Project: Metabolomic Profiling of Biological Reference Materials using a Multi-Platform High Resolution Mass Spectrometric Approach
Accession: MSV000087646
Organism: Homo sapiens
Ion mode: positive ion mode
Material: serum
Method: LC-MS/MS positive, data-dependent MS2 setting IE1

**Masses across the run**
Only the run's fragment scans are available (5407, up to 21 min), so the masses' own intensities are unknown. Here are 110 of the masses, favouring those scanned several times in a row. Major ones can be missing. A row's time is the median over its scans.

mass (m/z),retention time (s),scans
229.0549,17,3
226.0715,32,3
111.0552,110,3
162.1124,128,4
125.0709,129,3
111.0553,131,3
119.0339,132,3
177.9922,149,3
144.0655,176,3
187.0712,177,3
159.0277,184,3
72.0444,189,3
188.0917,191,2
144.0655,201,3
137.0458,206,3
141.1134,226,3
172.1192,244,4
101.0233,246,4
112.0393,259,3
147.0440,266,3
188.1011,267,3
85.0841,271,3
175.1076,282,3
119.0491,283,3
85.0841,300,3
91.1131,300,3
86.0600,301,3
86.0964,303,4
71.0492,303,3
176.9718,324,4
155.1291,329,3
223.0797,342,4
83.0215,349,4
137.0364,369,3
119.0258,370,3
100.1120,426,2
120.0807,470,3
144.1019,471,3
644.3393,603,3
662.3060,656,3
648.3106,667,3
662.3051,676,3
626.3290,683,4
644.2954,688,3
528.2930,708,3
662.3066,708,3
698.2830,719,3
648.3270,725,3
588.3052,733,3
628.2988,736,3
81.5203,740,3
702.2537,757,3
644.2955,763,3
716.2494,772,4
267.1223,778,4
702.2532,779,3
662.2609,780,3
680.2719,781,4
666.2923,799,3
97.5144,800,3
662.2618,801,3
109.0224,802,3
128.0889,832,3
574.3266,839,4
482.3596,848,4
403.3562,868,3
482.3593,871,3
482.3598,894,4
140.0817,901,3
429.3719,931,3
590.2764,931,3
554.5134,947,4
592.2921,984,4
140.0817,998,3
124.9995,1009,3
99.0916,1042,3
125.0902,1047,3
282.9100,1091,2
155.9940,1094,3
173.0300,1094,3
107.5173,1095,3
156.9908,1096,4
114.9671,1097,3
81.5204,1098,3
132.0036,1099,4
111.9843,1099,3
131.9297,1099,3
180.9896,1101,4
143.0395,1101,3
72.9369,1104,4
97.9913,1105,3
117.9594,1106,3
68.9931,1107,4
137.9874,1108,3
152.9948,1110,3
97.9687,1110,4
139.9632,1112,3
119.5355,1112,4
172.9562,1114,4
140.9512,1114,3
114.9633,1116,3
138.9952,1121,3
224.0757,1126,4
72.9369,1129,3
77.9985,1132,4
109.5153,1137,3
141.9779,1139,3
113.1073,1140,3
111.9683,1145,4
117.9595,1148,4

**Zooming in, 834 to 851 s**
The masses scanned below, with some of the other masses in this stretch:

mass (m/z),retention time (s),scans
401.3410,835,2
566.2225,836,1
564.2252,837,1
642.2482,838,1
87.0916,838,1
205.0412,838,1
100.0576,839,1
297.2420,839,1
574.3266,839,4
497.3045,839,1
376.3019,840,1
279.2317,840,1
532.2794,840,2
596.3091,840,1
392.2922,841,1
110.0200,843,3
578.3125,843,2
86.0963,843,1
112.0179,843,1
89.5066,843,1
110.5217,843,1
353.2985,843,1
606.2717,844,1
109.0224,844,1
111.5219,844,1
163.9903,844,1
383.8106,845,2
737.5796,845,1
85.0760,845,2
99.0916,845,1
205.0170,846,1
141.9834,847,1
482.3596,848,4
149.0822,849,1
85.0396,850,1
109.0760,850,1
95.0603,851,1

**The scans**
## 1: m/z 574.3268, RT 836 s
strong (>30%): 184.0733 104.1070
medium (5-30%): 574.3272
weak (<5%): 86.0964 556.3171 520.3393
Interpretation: Ion formula C26H54ClNO8P+; adduct and structure open. (p = 0.90). Likely class: Glycerophospholipids.
Ranked candidates for C26H54ClNO8P [M]+:
  0.14 CCCCCCCCC(O)C(Cl)CCCCCCCC(=O)OC(CO)CO[P+]([O-])(O)OCC[N+](C)(C)C
  0.86 none of these
Assigned peaks:
  m/z 86.0964 C5H12N+
  m/z 104.1070 C5H14NO+
  m/z 556.3171 C26H52ClNO7P+ loss of H2O
  m/z 574.3272 C26H54ClNO8P+ (precursor)

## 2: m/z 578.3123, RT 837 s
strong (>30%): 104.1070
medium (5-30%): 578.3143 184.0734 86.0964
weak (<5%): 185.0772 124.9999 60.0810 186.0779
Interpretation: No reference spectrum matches. No formula scored well. Small ions: 104.1070 C5H14NO+, 86.0964 C5H12N+.

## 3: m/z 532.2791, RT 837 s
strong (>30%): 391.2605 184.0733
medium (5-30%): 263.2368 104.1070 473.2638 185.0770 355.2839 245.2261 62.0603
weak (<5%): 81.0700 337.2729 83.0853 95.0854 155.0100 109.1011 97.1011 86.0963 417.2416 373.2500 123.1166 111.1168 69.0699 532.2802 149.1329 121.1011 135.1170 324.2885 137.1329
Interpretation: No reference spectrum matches. No formula scored well. Precursor loses C2H8NO4P to 391.2605. Small ions: 104.1070 C5H14NO+, 62.0603 C2H8NO+.

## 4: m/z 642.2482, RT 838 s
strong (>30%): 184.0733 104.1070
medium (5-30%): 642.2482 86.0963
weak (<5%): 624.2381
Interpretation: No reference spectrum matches. Formula candidates: C26H41N3NaO14+, score 0.11. Small ions: 104.1070 C5H14NO+, 86.0963 C5H12N+.

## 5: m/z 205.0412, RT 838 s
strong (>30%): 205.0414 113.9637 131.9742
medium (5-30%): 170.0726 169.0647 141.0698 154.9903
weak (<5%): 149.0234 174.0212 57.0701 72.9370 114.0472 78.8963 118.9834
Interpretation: Ion formula probably C12H10ClO+. This spectrum alone may not be enough to confirm it.

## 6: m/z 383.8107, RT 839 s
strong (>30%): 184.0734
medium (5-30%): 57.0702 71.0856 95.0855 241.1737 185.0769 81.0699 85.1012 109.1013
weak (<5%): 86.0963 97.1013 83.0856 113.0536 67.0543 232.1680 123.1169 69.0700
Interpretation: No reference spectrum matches. No formula scored well. Small ions: 109.1013 C8H13+, 95.0855 C7H11+, 85.1012 C6H13+, 81.0699 C6H9+, 71.0856 C5H11+, 57.0702 C4H9+.

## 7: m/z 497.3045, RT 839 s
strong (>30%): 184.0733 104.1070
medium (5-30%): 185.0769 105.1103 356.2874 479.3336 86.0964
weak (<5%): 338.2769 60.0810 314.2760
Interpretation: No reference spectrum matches. No formula scored well. Small ions: 104.1070 C5H14NO+, 86.0964 C5H12N+.

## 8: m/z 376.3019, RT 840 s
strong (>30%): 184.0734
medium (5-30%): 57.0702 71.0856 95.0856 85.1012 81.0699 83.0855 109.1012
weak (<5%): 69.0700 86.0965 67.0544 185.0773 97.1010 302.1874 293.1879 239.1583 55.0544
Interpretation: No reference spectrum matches. No formula scored well. Small ions: 109.1012 C8H13+, 95.0856 C7H11+, 85.1012 C6H13+, 83.0855 C6H11+, 81.0699 C6H9+, 71.0856 C5H11+, 57.0702 C4H9+.

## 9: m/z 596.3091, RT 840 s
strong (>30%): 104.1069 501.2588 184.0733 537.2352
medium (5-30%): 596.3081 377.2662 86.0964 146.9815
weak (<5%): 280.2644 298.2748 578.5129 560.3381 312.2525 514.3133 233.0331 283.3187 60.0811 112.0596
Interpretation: Ion formula probably C26H53ClNNaO8P+. Another ion of the same compound would help confirm this. (p = 0.86).
Assigned peaks:
  m/z 86.0964 C5H12N+
  m/z 104.1069 C5H14NO+
  m/z 280.2644 C18H34NO+
  m/z 298.2748 C18H36NO2+
  m/z 537.2352 C23H44ClNaO8P+ loss of C3H9N
  m/z 596.3081 C26H53ClNNaO8P+ (precursor)

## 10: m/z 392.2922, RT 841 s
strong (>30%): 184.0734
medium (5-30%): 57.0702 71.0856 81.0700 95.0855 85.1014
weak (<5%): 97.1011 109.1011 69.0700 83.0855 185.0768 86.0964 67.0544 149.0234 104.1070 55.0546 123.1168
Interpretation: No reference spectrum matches. Formula candidates: C20H43NO4P+, score 0.14. Small ions: 95.0855 C7H11+, 85.1014 C6H13+, 81.0700 C6H9+, 71.0856 C5H11+, 57.0702 C4H9+.

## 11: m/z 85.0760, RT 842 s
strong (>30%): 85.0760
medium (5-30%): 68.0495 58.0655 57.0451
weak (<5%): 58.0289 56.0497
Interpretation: Ion formula C4H9N2+; adduct and structure open. (p = 1.00).
Ranked candidates for C4H8N2 [M+H]+:
  0.22 4-aminobutanenitrile, N#CCCCN
  0.04 3,4-dihydro-2H-pyrrol-5-amine, NC1=NCCC1
  0.74 none of these
Assigned peaks:
  m/z 56.0497 C3H6N+ loss of CH3N
  m/z 57.0451 C2H5N2+ loss of C2H4
  m/z 58.0655 C3H8N+ loss of HCN
  m/z 68.0495 C4H6N+ loss of NH3
  m/z 85.0760 C4H9N2+ (precursor)

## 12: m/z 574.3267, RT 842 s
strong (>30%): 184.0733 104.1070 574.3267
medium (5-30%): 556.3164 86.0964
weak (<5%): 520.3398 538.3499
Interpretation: Ion formula C26H54ClNO8P+; adduct and structure open. (p = 0.90). Likely class: Glycerophospholipids.
Ranked candidates for C26H54ClNO8P [M]+:
  0.14 CCCCCCCCC(O)C(Cl)CCCCCCCC(=O)OC(CO)CO[P+]([O-])(O)OCC[N+](C)(C)C
  0.86 none of these
Assigned peaks:
  m/z 86.0964 C5H12N+
  m/z 104.1070 C5H14NO+
  m/z 520.3398 C26H51NO7P+
  m/z 556.3164 C26H52ClNO7P+ loss of H2O
  m/z 574.3267 C26H54ClNO8P+ (precursor)

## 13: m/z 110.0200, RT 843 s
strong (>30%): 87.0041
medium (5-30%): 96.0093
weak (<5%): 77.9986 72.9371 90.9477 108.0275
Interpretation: Reads as inorganic or metal-containing ion. (p = 0.92)

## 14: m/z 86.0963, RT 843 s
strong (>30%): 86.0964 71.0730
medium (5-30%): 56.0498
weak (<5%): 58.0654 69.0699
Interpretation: Ion formula C5H12N+; adduct and structure open. This scan alone may not settle the call. (p = 0.98).
Assigned peaks:
  m/z 56.0498 C3H6N+ loss of C2H6
  m/z 58.0654 C3H8N+ loss of C2H4
  m/z 69.0699 C5H9+ loss of NH3
  m/z 86.0964 C5H12N+ (precursor)

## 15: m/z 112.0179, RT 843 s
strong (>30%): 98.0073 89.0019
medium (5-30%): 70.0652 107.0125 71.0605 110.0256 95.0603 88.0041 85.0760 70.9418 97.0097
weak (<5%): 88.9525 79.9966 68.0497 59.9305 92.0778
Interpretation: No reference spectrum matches. No formula scored well.

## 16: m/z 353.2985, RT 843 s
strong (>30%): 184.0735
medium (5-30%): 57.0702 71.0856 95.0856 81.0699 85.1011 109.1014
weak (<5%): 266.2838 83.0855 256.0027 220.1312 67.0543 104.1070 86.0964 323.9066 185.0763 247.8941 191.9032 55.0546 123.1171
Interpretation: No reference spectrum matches. No formula scored well. Small ions: 109.1014 C8H13+, 95.0856 C7H11+, 85.1011 C6H13+, 81.0699 C6H9+, 71.0856 C5H11+, 57.0702 C4H9+.

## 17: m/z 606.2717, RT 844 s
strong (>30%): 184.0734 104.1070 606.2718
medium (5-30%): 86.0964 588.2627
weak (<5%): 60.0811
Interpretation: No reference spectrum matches. Formula candidates: C25H45NNaO14+, score 0.67. If right, neutral C25H45NO14, [M+Na]+. Assuming C25H45NNaO14+: assigned product ions: 588.2627 C25H43NNaO13+, 104.1070 C5H14NO+, 86.0964 C5H12N+.

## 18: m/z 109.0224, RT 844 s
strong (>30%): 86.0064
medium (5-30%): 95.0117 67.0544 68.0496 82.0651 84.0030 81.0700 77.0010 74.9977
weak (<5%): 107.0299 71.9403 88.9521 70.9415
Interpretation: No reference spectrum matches. No formula scored well.

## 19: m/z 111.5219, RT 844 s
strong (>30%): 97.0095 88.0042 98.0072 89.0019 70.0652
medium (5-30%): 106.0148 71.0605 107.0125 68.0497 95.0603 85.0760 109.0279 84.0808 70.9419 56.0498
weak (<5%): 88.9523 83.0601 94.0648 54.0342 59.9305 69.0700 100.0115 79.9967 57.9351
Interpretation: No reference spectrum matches. No formula scored well.

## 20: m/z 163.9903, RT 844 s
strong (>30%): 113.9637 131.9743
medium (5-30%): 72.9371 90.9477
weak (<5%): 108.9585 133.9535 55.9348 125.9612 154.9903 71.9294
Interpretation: Reads as inorganic or metal-containing ion. (p = 0.80)

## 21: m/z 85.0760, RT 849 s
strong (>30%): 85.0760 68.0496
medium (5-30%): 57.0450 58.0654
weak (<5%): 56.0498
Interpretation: C4H9N2+; most likely C4H8N2 as [M+H]+. No structure assigned. (p = 0.97).
Assigned peaks:
  m/z 56.0498 C3H6N+ loss of CH3N
  m/z 57.0450 C2H5N2+ loss of C2H4
  m/z 58.0654 C3H8N+ loss of HCN
  m/z 68.0496 C4H6N+ loss of NH3
  m/z 85.0760 C4H9N2+ (precursor)

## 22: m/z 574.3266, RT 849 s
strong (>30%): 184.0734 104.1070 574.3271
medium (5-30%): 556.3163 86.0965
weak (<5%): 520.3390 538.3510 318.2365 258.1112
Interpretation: Ion formula C26H54ClNO8P+; adduct and structure open. (p = 0.90). Likely class: Glycerophospholipids.
Ranked candidates for C26H54ClNO8P [M]+:
  0.14 CCCCCCCCC(O)C(Cl)CCCCCCCC(=O)OC(CO)CO[P+]([O-])(O)OCC[N+](C)(C)C
  0.86 none of these
Assigned peaks:
  m/z 86.0965 C5H12N+
  m/z 104.1070 C5H14NO+
  m/z 520.3390 C26H51NO7P+
  m/z 556.3163 C26H52ClNO7P+ loss of H2O
  m/z 574.3271 C26H54ClNO8P+ (precursor)

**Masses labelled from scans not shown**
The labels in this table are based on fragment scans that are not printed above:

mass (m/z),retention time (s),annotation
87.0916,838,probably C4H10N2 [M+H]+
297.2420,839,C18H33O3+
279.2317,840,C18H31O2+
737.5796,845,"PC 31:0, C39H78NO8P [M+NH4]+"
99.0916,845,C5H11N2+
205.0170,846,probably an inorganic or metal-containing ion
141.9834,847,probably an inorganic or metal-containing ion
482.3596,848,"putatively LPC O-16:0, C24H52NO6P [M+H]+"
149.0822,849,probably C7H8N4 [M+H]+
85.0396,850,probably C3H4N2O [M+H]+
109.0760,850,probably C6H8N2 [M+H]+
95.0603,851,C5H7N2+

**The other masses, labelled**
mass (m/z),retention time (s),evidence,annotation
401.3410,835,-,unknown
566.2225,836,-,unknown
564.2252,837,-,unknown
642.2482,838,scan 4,unknown
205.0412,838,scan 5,tentatively C12H10ClO+
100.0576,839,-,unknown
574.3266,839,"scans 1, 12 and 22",C26H54ClNO8P+
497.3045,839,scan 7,unknown
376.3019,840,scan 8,unknown
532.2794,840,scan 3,unknown
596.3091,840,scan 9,tentatively C26H53ClNNaO8P+
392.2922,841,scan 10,unknown
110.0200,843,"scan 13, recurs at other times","probably an inorganic or metal-containing ion (perhaps background, or a peak's tail)"
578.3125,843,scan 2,unknown
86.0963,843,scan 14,probably C5H12N+
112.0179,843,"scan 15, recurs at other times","unknown (perhaps background, or a peak's tail)"
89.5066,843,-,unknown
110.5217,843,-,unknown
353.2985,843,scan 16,unknown
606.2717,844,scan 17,unknown
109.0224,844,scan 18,unknown
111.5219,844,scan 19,unknown
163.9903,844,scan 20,probably an inorganic or metal-containing ion
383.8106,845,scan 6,unknown
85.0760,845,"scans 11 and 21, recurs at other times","probably C4H8N2 [M+H]+ (perhaps background, or a peak's tail)"